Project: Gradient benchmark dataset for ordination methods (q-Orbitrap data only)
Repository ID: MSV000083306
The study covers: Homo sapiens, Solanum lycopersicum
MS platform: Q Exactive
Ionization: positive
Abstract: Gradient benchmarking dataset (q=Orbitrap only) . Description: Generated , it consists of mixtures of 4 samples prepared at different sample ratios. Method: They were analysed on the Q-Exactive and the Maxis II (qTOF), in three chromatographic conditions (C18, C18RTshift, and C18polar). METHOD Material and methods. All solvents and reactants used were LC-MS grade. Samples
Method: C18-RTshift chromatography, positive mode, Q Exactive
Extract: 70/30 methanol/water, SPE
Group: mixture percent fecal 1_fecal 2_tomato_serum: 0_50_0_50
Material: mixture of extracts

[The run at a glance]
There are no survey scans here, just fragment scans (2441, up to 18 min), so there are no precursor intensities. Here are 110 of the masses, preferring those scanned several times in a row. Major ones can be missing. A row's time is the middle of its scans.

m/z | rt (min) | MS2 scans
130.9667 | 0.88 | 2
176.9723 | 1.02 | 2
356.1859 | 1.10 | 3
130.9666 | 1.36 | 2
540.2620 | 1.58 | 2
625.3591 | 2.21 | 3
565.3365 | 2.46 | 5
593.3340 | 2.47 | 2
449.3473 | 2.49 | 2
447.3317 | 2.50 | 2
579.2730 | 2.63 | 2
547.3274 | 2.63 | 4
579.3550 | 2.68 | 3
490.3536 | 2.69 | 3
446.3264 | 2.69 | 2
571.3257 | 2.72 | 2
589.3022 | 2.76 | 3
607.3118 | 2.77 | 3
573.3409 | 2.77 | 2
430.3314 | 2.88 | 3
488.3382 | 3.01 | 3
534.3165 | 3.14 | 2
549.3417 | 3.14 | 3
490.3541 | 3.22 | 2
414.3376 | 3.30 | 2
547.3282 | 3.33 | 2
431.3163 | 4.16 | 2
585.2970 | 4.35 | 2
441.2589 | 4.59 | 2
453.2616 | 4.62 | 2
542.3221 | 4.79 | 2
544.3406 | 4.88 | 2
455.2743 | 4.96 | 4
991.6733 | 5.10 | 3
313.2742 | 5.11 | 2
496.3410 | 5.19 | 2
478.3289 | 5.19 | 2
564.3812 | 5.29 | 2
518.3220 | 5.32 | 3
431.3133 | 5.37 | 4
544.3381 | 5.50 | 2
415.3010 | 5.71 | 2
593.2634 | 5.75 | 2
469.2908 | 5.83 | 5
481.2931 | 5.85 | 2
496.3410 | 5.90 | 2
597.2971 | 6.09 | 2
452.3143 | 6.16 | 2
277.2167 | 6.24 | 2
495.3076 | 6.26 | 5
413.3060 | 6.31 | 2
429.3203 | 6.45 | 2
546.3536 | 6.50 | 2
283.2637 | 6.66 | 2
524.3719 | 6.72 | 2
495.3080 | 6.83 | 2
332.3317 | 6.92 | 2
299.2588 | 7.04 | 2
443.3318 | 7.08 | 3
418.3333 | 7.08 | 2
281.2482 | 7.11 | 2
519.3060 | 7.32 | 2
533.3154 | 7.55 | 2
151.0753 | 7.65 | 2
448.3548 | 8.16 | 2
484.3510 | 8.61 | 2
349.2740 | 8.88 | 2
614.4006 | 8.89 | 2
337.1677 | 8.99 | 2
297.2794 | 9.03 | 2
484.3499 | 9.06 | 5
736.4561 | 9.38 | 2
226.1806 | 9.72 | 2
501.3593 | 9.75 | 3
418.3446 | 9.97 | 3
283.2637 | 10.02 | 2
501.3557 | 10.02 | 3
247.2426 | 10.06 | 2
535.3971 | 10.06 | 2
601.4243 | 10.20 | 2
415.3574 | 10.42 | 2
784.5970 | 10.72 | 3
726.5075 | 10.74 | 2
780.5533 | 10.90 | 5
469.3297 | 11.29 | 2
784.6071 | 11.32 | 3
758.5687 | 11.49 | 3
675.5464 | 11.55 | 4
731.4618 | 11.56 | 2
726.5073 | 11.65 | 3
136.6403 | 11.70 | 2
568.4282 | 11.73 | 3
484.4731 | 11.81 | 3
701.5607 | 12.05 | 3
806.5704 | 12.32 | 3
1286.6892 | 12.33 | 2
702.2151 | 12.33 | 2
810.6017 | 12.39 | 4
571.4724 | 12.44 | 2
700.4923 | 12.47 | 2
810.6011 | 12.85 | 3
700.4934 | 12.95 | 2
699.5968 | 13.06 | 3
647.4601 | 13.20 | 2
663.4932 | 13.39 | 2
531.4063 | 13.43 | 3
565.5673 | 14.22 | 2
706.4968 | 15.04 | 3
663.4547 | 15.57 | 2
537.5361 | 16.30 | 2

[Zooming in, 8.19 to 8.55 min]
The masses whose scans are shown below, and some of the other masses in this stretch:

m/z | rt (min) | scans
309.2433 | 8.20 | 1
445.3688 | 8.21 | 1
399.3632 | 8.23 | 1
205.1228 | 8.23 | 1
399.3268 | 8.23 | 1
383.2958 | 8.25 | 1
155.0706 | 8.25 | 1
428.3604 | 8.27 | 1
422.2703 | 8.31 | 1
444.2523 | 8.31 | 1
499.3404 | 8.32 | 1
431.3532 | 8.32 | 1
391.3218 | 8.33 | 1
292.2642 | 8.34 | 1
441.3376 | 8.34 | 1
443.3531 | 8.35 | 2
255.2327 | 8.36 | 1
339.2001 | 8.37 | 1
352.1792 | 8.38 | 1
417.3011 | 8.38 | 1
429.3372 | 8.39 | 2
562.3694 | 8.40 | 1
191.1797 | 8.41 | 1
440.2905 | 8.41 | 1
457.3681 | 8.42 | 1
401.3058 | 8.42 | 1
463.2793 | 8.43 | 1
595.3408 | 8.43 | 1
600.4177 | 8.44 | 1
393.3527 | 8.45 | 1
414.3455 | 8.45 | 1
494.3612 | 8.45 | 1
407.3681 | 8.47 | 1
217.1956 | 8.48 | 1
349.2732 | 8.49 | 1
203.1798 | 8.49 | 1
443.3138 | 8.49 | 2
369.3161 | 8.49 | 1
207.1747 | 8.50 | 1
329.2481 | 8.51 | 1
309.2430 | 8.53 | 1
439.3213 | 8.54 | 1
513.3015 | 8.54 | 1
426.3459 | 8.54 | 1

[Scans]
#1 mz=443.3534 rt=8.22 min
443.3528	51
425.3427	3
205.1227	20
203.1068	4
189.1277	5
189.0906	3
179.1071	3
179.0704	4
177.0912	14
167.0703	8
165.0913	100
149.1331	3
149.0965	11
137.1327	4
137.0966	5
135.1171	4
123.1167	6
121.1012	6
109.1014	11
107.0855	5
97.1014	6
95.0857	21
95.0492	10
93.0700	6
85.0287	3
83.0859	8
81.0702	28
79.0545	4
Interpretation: Composition C29H47O3+; not identified further.
Peak formulas, by exact mass:
- 81.0702: C6H9+
- 83.0859: C6H11+
- 93.0700: C7H9+
- 95.0492: C6H7O+
- 95.0857: C7H11+
- 97.1014: C7H13+
- 107.0855: C8H11+
- 109.1014: C8H13+
- 123.1167: C9H15+
- 137.0966: C9H13O+
- 149.0965: C10H13O+
- 165.0913: C10H13O2+
- 167.0703: C9H11O3+
- 177.0912: C11H13O2+
- 179.0704: C10H11O3+
- 189.1277: C13H17O+
- 203.1068: C13H15O2+
- 205.1227: C13H17O2+
- 443.3528: precursor

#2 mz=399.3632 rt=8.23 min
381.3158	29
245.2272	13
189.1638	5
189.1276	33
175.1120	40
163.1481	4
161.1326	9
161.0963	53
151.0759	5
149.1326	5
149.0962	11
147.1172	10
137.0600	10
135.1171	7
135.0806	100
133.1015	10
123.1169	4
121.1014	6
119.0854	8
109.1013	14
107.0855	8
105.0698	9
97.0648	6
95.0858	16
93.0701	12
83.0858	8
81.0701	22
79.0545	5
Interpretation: Composition C28H47O+; not identified further.
Peak formulas, by exact mass:
- 79.0545: C6H7+
- 81.0701: C6H9+
- 83.0858: C6H11+
- 93.0701: C7H9+
- 95.0858: C7H11+
- 97.0648: C6H9O+
- 105.0698: C8H9+
- 107.0855: C8H11+
- 109.1013: C8H13+
- 119.0854: C9H11+
- 123.1169: C9H15+
- 133.1015: C10H13+
- 135.0806: C9H11O+
- 135.1171: C10H15+
- 147.1172: C11H15+
- 149.0962: C10H13O+
- 149.1326: C11H17+
- 161.0963: C11H13O+
- 161.1326: C12H17+
- 163.1481: C12H19+
- 175.1120: C12H15O+
- 189.1276: C13H17O+
- 189.1638: C14H21+
- 245.2272: C18H29+
Candidates, with the chance of each:
- CC(=CCCC1(C)CCc2ccc(C)c(C)c2O1)CCCC(C)CCCC(C)C as [M+H]+: 0.15
- Beta-tocopherol, Cc1cc(O)c(C)c2c1OC(C)(CCCC(C)CCCC(C)CCCC(C)C)CC2 as [M+H-H2O]+: 0.04
- other: 0.81

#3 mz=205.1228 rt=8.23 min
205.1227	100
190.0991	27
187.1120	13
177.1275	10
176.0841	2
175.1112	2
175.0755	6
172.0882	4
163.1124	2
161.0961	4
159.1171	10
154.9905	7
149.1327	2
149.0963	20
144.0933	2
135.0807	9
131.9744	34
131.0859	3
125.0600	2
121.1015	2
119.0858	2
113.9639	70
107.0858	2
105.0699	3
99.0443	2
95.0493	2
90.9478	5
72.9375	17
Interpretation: Tentative composition C13H17O2+. This spectrum alone may not be enough to confirm it.

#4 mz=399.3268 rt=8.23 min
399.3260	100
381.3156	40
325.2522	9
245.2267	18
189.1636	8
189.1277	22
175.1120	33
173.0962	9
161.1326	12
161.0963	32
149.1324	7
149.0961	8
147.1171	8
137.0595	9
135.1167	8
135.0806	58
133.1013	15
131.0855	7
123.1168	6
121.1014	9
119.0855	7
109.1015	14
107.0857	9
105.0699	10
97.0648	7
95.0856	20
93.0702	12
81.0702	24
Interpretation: Composition C27H43O2+; not identified further.
Peak formulas, by exact mass:
- 81.0702: C6H9+
- 93.0702: C7H9+
- 95.0856: C7H11+
- 97.0648: C6H9O+
- 105.0699: C8H9+
- 107.0857: C8H11+
- 109.1015: C8H13+
- 119.0855: C9H11+
- 123.1168: C9H15+
- 131.0855: C10H11+
- 133.1013: C10H13+
- 135.0806: C9H11O+
- 135.1167: C10H15+
- 137.0595: C8H9O2+
- 147.1171: C11H15+
- 149.0961: C10H13O+
- 149.1324: C11H17+
- 161.0963: C11H13O+
- 161.1326: C12H17+
- 173.0962: C12H13O+
- 175.1120: C12H15O+
- 189.1277: C13H17O+
- 189.1636: C14H21+
- 245.2267: C18H29+
- 325.2522: C23H33O+ (loss of C4H10O)
- 381.3156: C27H41O+ (loss of H2O)
- 399.3260: precursor
Candidates, with the chance of each:
- 3-hydroxy-5-cholestenoic acid, CC(CCCC(C)C1CCC2C3CC=C4CC(O)CCC4(C)C3CCC12C)C(=O)O as [M+H-H2O]+: 0.42
- CC(CCCC(C)(C)O)C1CCC2C3CC=C4CC(=O)C=CC4(C)C3CCC12C as [M+H]+: 0.04
- other: 0.54

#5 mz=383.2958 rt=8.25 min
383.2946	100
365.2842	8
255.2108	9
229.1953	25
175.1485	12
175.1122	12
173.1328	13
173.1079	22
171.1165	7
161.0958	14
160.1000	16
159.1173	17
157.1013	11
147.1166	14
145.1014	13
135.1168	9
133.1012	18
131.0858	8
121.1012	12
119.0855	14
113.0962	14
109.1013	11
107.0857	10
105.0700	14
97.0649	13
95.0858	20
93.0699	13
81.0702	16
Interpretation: Tentative composition C26H39O2+.
Peak formulas, by exact mass:
- 81.0702: C6H9+
- 93.0699: C7H9+
- 95.0858: C7H11+
- 97.0649: C6H9O+
- 105.0700: C8H9+
- 107.0857: C8H11+
- 109.1013: C8H13+
- 113.0962: C7H13O+
- 119.0855: C9H11+
- 131.0858: C10H11+
- 133.1012: C10H13+
- 135.1168: C10H15+
- 145.1014: C11H13+
- 147.1166: C11H15+
- 157.1013: C12H13+
- 159.1173: C12H15+
- 161.0958: C11H13O+
- 171.1165: C13H15+
- 173.1328: C13H17+
- 175.1122: C12H15O+
- 175.1485: C13H19+
- 229.1953: C17H25+
- 255.2108: C19H27+
- 365.2842: C26H37O+ (loss of H2O)
- 383.2946: precursor

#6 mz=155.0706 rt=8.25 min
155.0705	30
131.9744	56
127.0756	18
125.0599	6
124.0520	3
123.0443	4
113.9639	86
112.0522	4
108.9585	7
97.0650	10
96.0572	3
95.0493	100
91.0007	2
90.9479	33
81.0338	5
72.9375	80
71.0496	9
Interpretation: Composition C8H11O3+; not identified further. Some main peaks are unassigned, so the spectrum may be mixed.

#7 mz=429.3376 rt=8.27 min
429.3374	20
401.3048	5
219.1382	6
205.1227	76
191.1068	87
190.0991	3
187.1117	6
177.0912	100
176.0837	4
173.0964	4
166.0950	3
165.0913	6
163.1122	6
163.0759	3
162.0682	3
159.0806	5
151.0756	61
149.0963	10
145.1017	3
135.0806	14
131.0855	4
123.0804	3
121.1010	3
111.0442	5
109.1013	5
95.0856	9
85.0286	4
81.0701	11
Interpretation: Composition C28H45O3+; not identified further. Likely class: Prenol lipids.
Peak formulas, by exact mass:
- 81.0701: C6H9+
- 85.0286: C4H5O2+
- 95.0856: C7H11+
- 109.1013: C8H13+
- 111.0442: C6H7O2+
- 135.0806: C9H11O+
- 149.0963: C10H13O+
- 151.0756: C9H11O2+
- 159.0806: C11H11O+
- 163.1122: C11H15O+
- 165.0913: C10H13O2+
- 177.0912: C11H13O2+
- 187.1117: C13H15O+
- 191.1068: C12H15O2+
- 205.1227: C13H17O2+
- 219.1382: C14H19O2+
- 401.3048: C26H41O3+ (loss of C2H4)
- 429.3374: precursor

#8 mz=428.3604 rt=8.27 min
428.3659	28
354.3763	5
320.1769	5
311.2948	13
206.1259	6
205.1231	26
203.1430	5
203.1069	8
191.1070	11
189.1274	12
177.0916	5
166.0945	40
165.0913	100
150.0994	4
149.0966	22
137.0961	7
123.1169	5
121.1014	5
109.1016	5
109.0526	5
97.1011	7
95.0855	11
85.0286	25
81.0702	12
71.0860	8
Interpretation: Tentative composition C29H47O2+. What was isolated is the M+1 isotope of that ion.

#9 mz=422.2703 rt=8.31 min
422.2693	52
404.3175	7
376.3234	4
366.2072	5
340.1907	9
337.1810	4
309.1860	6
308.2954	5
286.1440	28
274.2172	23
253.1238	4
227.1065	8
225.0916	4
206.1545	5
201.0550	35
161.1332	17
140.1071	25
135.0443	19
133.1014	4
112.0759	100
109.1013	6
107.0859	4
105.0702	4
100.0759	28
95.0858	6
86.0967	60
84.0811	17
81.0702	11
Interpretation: Likely formula C27H35NO3 ([M+H]+, ion C27H36NO3+).
Peak formulas, by exact mass:
- 81.0702: C6H9+
- 84.0811: C5H10N+
- 86.0967: C5H12N+
- 95.0858: C7H11+
- 100.0759: C5H10NO+
- 105.0702: C8H9+
- 109.1013: C8H13+
- 112.0759: C6H10NO+
- 133.1014: C10H13+
- 135.0443: C8H7O2+
- 140.1071: C8H14NO+
- 161.1332: C12H17+
- 201.0550: C12H9O3+
- 206.1545: C13H20NO+
- 225.0916: C15H13O2+
- 227.1065: C15H15O2+
- 274.2172: C18H28NO+
- 286.1440: C17H20NO3+
- 309.1860: C21H25O2+
- 337.1810: C22H25O3+ (loss of C5H11N)
- 340.1907: C21H26NO3+ (loss of C6H10)
- 366.2072: C23H28NO3+ (loss of C4H8)
- 422.2693: precursor
Candidates for C27H35NO3 [M+H]+, with the chance of each:
- CC(C)=CCCC1=CCC(C=Cc2ccc3c(c2)OCO3)C(C(=O)N2CCCCC2)C1 (in silico): 0.10
- other: 0.90

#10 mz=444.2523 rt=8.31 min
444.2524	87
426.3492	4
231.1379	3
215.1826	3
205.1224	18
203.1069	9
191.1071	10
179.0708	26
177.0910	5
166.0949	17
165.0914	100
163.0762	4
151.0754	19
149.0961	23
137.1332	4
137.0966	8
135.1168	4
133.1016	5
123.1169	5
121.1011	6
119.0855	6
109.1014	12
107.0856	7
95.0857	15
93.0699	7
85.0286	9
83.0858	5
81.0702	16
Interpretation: Elutes with scan 9, and together they fit one molecule, C27H35NO3, as [M+H]+ there and [M+Na]+ here. That would make the ion C27H35NNaO3+.
Peak formulas, by exact mass:
- 81.0702: C6H9+
- 83.0858: C6H11+
- 85.0286: C4H5O2+
- 93.0699: C7H9+
- 95.0857: C7H11+
- 107.0856: C8H11+
- 109.1014: C8H13+
- 119.0855: C9H11+
- 123.1169: C9H15+
- 133.1016: C10H13+
- 137.0966: C9H13O+
- 149.0961: C10H13O+
- 151.0754: C9H11O2+
- 163.0762: C10H11O2+
- 165.0914: C10H13O2+
- 177.0910: C11H13O2+
- 179.0708: C10H11O3+
- 191.1071: C12H15O2+
- 203.1069: C13H15O2+
- 205.1224: C13H17O2+
- 444.2524: precursor

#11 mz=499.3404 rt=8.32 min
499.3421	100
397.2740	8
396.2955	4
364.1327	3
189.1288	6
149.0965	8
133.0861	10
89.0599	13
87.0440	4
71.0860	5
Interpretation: Composition C29H48NaO5+; not identified further. This ion alone may not settle the call.
Peak formulas, by exact mass:
- 71.0860: C5H11+
- 87.0440: C4H7O2+
- 149.0965: C10H13O+
- 397.2740: C26H37O3+
- 499.3421: precursor

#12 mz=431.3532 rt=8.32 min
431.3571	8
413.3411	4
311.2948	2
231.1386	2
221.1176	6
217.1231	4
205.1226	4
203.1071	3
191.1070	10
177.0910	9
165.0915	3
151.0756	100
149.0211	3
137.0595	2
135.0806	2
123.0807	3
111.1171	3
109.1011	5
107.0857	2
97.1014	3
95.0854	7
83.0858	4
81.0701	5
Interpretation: Composition C28H47O3+; not identified further. Likely class: Prenol lipids.
Peak formulas, by exact mass:
- 81.0701: C6H9+
- 83.0858: C6H11+
- 95.0854: C7H11+
- 109.1011: C8H13+
- 151.0756: C9H11O2+
- 177.0910: C11H13O2+
- 191.1070: C12H15O2+
- 221.1176: C13H17O3+
- 431.3571: precursor

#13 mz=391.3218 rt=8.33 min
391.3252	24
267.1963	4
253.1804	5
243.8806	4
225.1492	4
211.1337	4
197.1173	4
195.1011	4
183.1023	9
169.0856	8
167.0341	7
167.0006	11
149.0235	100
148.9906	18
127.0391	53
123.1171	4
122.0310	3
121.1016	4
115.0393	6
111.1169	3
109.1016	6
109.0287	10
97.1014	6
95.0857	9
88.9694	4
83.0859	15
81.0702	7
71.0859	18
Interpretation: Composition C25H43O3+; not identified further.

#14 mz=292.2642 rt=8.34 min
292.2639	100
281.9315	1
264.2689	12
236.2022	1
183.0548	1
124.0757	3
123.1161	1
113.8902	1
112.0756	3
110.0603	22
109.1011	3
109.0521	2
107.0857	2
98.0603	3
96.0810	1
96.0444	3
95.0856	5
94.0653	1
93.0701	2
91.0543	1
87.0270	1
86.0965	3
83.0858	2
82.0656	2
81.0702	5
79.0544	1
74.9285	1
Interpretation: Composition C19H34NO+; not identified further.
Peak formulas, by exact mass:
- 79.0544: C6H7+
- 81.0702: C6H9+
- 82.0656: C5H8N+
- 83.0858: C6H11+
- 86.0965: C5H12N+
- 91.0543: C7H7+
- 93.0701: C7H9+
- 94.0653: C6H8N+
- 95.0856: C7H11+
- 96.0444: C5H6NO+
- 96.0810: C6H10N+
- 98.0603: C5H8NO+
- 107.0857: C8H11+
- 109.1011: C8H13+
- 110.0603: C6H8NO+
- 112.0756: C6H10NO+
- 123.1161: C9H15+
- 124.0757: C7H10NO+
- 264.2689: C18H34N+ (loss of CO)
- 292.2639: precursor
Candidates for C19H33NO [M+H]+, with the chance of each:
- Mycalazal 14, CCCCCCCCCCCCCCc1ccc(C=O)[nH]1: 0.12
- CC(C)CCCCCCCCCCCc1ccc(C=O)[nH]1 (in silico): 0.06
- other: 0.82

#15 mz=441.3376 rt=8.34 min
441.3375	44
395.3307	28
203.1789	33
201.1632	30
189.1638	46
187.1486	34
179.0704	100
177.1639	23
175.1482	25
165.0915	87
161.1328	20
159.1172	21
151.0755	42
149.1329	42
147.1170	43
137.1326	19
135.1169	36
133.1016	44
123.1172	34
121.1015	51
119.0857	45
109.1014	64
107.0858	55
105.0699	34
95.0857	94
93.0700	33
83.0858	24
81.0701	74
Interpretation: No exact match. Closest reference: Obeticholic acid, CCC1C(O)C2C3CCC(C(C)CCC(=O)O)C3(C)CCC2C2(C)CCC(O)CC12 ([M+H-2H2O]+ 385.3101), shifted by +56.0262 (+C3H4O). That gives C29H45O3+. The formula is firmer than the structure.
Peak formulas, by exact mass:
- 81.0701: C6H9+
- 83.0858: C6H11+
- 93.0700: C7H9+
- 95.0857: C7H11+
- 105.0699: C8H9+
- 107.0858: C8H11+
- 109.1014: C8H13+
- 119.0857: C9H11+
- 123.1172: C9H15+
- 133.1016: C10H13+
- 135.1169: C10H15+
- 137.1326: C10H17+
- 147.1170: C11H15+
- 149.1329: C11H17+
- 159.1172: C12H15+
- 161.1328: C12H17+
- 175.1482: C13H19+
- 177.1639: C13H21+
- 187.1486: C14H19+
- 189.1638: C14H21+
- 201.1632: C15H21+
- 203.1789: C15H23+
- 441.3375: precursor

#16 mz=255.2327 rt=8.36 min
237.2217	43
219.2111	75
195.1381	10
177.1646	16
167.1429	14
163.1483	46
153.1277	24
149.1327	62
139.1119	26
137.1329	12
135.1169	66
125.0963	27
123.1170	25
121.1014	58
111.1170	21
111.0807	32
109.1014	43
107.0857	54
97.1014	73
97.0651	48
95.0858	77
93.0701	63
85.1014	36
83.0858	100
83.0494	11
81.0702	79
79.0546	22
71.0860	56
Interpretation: Composition C16H31O2+; not identified further. Likely class: Fatty Acyls.
Peak formulas, by exact mass:
- 71.0860: C5H11+
- 79.0546: C6H7+
- 81.0702: C6H9+
- 83.0494: C5H7O+
- 83.0858: C6H11+
- 85.1014: C6H13+
- 93.0701: C7H9+
- 95.0858: C7H11+
- 97.0651: C6H9O+
- 97.1014: C7H13+
- 107.0857: C8H11+
- 109.1014: C8H13+
- 111.0807: C7H11O+
- 111.1170: C8H15+
- 123.1170: C9H15+
- 125.0963: C8H13O+
- 135.1169: C10H15+
- 137.1329: C10H17+
- 139.1119: C9H15O+
- 153.1277: C10H17O+
- 167.1429: C11H19O+ (loss of C5H12O)
- 177.1646: C13H21+
- 219.2111: C16H27+ (loss of 2 H2O)
- 237.2217: C16H29O+ (loss of H2O)

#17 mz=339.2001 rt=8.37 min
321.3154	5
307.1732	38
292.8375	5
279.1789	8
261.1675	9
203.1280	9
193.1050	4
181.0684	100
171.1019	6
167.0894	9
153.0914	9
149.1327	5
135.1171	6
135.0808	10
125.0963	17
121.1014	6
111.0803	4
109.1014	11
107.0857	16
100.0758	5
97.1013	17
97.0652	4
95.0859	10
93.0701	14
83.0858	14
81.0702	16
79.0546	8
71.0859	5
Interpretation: Precursor loses CH4O to 307.1732. Candidate ion formulas, none certain: C19H31O3S+, score 0.58. Under C19H31O3S+: assigned ions: 307.1732 C18H27O2S+, 279.1789 C17H27OS+, 261.1675 C17H25S+, 193.1050 C12H17S+, 181.0684 C10H13OS+, 171.1019 C9H15O3+, 167.0894 C10H15S+, 153.0914 C9H13O2+, 149.1327 C11H17+, 135.1171 C10H15+, 135.0808 C9H11O+, 125.0963 C8H13O+, 111.0803 C7H11O+, 109.1014 C8H13+, 107.0857 C8H11+, 97.1013 C7H13+, 95.0859 C7H11+, 93.0701 C7H9+, 83.0858 C6H11+, 81.0702 C6H9+, 79.0546 C6H7+, 71.0859 C5H11+.

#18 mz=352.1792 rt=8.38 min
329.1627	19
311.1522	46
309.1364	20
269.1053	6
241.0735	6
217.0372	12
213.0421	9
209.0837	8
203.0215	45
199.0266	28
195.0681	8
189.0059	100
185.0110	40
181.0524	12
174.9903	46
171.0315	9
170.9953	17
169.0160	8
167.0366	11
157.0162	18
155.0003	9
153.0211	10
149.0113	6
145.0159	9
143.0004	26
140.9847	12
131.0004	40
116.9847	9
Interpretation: Likely metal adduct ion.

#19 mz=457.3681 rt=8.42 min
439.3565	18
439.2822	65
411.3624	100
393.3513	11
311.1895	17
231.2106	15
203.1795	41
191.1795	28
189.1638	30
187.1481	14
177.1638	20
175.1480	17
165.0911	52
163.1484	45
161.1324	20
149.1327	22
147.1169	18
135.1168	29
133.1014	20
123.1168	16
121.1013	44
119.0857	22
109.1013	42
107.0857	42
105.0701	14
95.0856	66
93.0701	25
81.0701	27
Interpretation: Likely formula C30H48O3 ([M+H]+, ion C30H49O3+). Likely class: Prenol lipids.
Peak formulas, by exact mass:
- 81.0701: C6H9+
- 93.0701: C7H9+
- 95.0856: C7H11+
- 105.0701: C8H9+
- 107.0857: C8H11+
- 109.1013: C8H13+
- 119.0857: C9H11+
- 123.1168: C9H15+
- 133.1014: C10H13+
- 135.1168: C10H15+
- 147.1169: C11H15+
- 149.1327: C11H17+
- 161.1324: C12H17+
- 163.1484: C12H19+
- 165.0911: C10H13O2+
- 175.1480: C13H19+
- 177.1638: C13H21+
- 187.1481: C14H19+
- 189.1638: C14H21+
- 191.1795: C14H23+
- 203.1795: C15H23+
- 231.2106: C17H27+
- 393.3513: C29H45+ (loss of CH2O2 + H2O)
- 411.3624: C29H47O+ (loss of CH2O2)
- 439.3565: C30H47O2+ (loss of H2O)

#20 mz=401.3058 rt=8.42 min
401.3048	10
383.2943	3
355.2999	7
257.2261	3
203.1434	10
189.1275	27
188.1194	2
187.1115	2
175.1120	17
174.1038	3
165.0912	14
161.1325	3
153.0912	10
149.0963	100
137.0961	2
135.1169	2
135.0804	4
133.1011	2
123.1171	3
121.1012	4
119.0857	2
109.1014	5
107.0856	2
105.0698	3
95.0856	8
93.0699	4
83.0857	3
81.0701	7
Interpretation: Tentative composition C26H41O3+.
Peak formulas, by exact mass:
- 81.0701: C6H9+
- 93.0699: C7H9+
- 95.0856: C7H11+
- 109.1014: C8H13+
- 135.0804: C9H11O+
- 149.0963: C10H13O+
- 153.0912: C9H13O2+
- 165.0912: C10H13O2+
- 175.1120: C12H15O+
- 189.1275: C13H17O+
- 203.1434: C14H19O+
- 355.2999: C25H39O+ (loss of CH2O2)
- 401.3048: precursor

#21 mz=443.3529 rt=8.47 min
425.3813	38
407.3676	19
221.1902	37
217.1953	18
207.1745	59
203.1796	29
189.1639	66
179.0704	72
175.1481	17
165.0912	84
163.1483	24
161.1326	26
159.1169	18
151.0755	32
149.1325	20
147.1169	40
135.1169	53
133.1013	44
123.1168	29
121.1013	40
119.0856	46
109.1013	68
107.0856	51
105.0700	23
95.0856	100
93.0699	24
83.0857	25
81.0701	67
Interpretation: Composition C29H47O3+; not identified further.
Peak formulas, by exact mass:
- 81.0701: C6H9+
- 83.0857: C6H11+
- 93.0699: C7H9+
- 95.0856: C7H11+
- 105.0700: C8H9+
- 107.0856: C8H11+
- 109.1013: C8H13+
- 119.0856: C9H11+
- 123.1168: C9H15+
- 133.1013: C10H13+
- 135.1169: C10H15+
- 147.1169: C11H15+
- 149.1325: C11H17+
- 151.0755: C9H11O2+
- 159.1169: C12H15+
- 161.1326: C12H17+
- 163.1483: C12H19+
- 165.0912: C10H13O2+
- 175.1481: C13H19+
- 179.0704: C10H11O3+
- 189.1639: C14H21+
- 203.1796: C15H23+
- 207.1745: C14H23O+
- 217.1953: C16H25+
- 221.1902: C15H25O+

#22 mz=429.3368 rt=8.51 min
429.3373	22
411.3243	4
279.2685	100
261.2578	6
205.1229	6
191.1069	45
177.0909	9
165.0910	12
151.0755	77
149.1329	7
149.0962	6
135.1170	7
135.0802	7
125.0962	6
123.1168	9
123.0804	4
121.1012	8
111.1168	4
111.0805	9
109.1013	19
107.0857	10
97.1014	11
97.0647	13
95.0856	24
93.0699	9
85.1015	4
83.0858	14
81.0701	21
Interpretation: Composition C28H45O3+; not identified further.
Peak formulas, by exact mass:
- 81.0701: C6H9+
- 83.0858: C6H11+
- 85.1015: C6H13+
- 93.0699: C7H9+
- 95.0856: C7H11+
- 97.0647: C6H9O+
- 97.1014: C7H13+
- 107.0857: C8H11+
- 109.1013: C8H13+
- 111.0805: C7H11O+
- 111.1168: C8H15+
- 123.0804: C8H11O+
- 123.1168: C9H15+
- 125.0962: C8H13O+
- 135.0802: C9H11O+
- 135.1170: C10H15+
- 149.0962: C10H13O+
- 149.1329: C11H17+
- 151.0755: C9H11O2+
- 165.0910: C10H13O2+
- 177.0909: C11H13O2+
- 191.1069: C12H15O2+
- 205.1229: C13H17O2+
- 261.2578: C19H33+
- 279.2685: C19H35O+
- 429.3373: precursor

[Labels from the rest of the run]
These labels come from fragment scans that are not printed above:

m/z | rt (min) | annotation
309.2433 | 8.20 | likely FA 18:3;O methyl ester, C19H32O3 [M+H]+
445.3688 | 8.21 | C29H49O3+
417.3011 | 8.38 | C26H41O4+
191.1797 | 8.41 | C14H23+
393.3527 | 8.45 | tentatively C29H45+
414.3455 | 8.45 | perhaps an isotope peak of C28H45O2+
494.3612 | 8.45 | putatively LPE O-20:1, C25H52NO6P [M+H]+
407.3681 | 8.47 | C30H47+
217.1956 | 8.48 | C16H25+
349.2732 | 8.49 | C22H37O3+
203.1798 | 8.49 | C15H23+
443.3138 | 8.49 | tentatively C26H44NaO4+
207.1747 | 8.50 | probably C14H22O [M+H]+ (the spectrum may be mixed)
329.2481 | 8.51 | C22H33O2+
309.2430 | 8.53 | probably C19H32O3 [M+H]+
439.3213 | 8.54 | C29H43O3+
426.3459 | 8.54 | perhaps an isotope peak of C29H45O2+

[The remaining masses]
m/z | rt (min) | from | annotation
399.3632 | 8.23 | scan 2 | C28H47O+
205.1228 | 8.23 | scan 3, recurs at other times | tentatively C13H17O2+ (perhaps background, or a peak's tail)
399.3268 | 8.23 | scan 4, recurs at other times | C27H43O2+ (perhaps background, or a peak's tail)
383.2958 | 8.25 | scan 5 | tentatively C26H39O2+
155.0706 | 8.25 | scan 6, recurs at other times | probably C8H11O3+ (the spectrum may be mixed) (perhaps background, or a peak's tail)
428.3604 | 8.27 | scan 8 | perhaps an isotope peak of C29H47O2+
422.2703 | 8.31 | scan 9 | probably C27H35NO3 [M+H]+
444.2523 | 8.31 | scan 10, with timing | probably [M+Na]+ of the molecule that gives 422.2703 (C27H35NO3)
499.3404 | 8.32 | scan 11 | probably C29H48NaO5+
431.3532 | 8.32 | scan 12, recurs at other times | C28H47O3+ (perhaps background, or a peak's tail)
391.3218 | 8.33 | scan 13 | probably C25H43O3+
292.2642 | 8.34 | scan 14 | C19H34NO+
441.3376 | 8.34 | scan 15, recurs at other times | C29H45O3+ (perhaps background, or a peak's tail)
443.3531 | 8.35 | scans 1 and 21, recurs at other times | C29H47O3+ (perhaps background, or a peak's tail)
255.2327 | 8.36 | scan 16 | C16H31O2+
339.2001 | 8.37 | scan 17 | unknown
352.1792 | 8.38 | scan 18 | probably a metal adduct ion
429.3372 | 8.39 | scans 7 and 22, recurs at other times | C28H45O3+ (perhaps background, or a peak's tail)
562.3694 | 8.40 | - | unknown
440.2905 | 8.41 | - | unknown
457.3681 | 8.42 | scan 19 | probably C30H48O3 [M+H]+
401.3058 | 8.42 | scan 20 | tentatively C26H41O3+
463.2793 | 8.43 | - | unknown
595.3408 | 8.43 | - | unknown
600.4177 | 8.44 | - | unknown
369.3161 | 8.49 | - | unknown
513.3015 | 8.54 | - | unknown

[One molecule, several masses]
- At 8.31 min, 2 masses probably come from one molecule, C27H35NO3: 422.2703 [M+H]+ and 444.2523 [M+Na]+.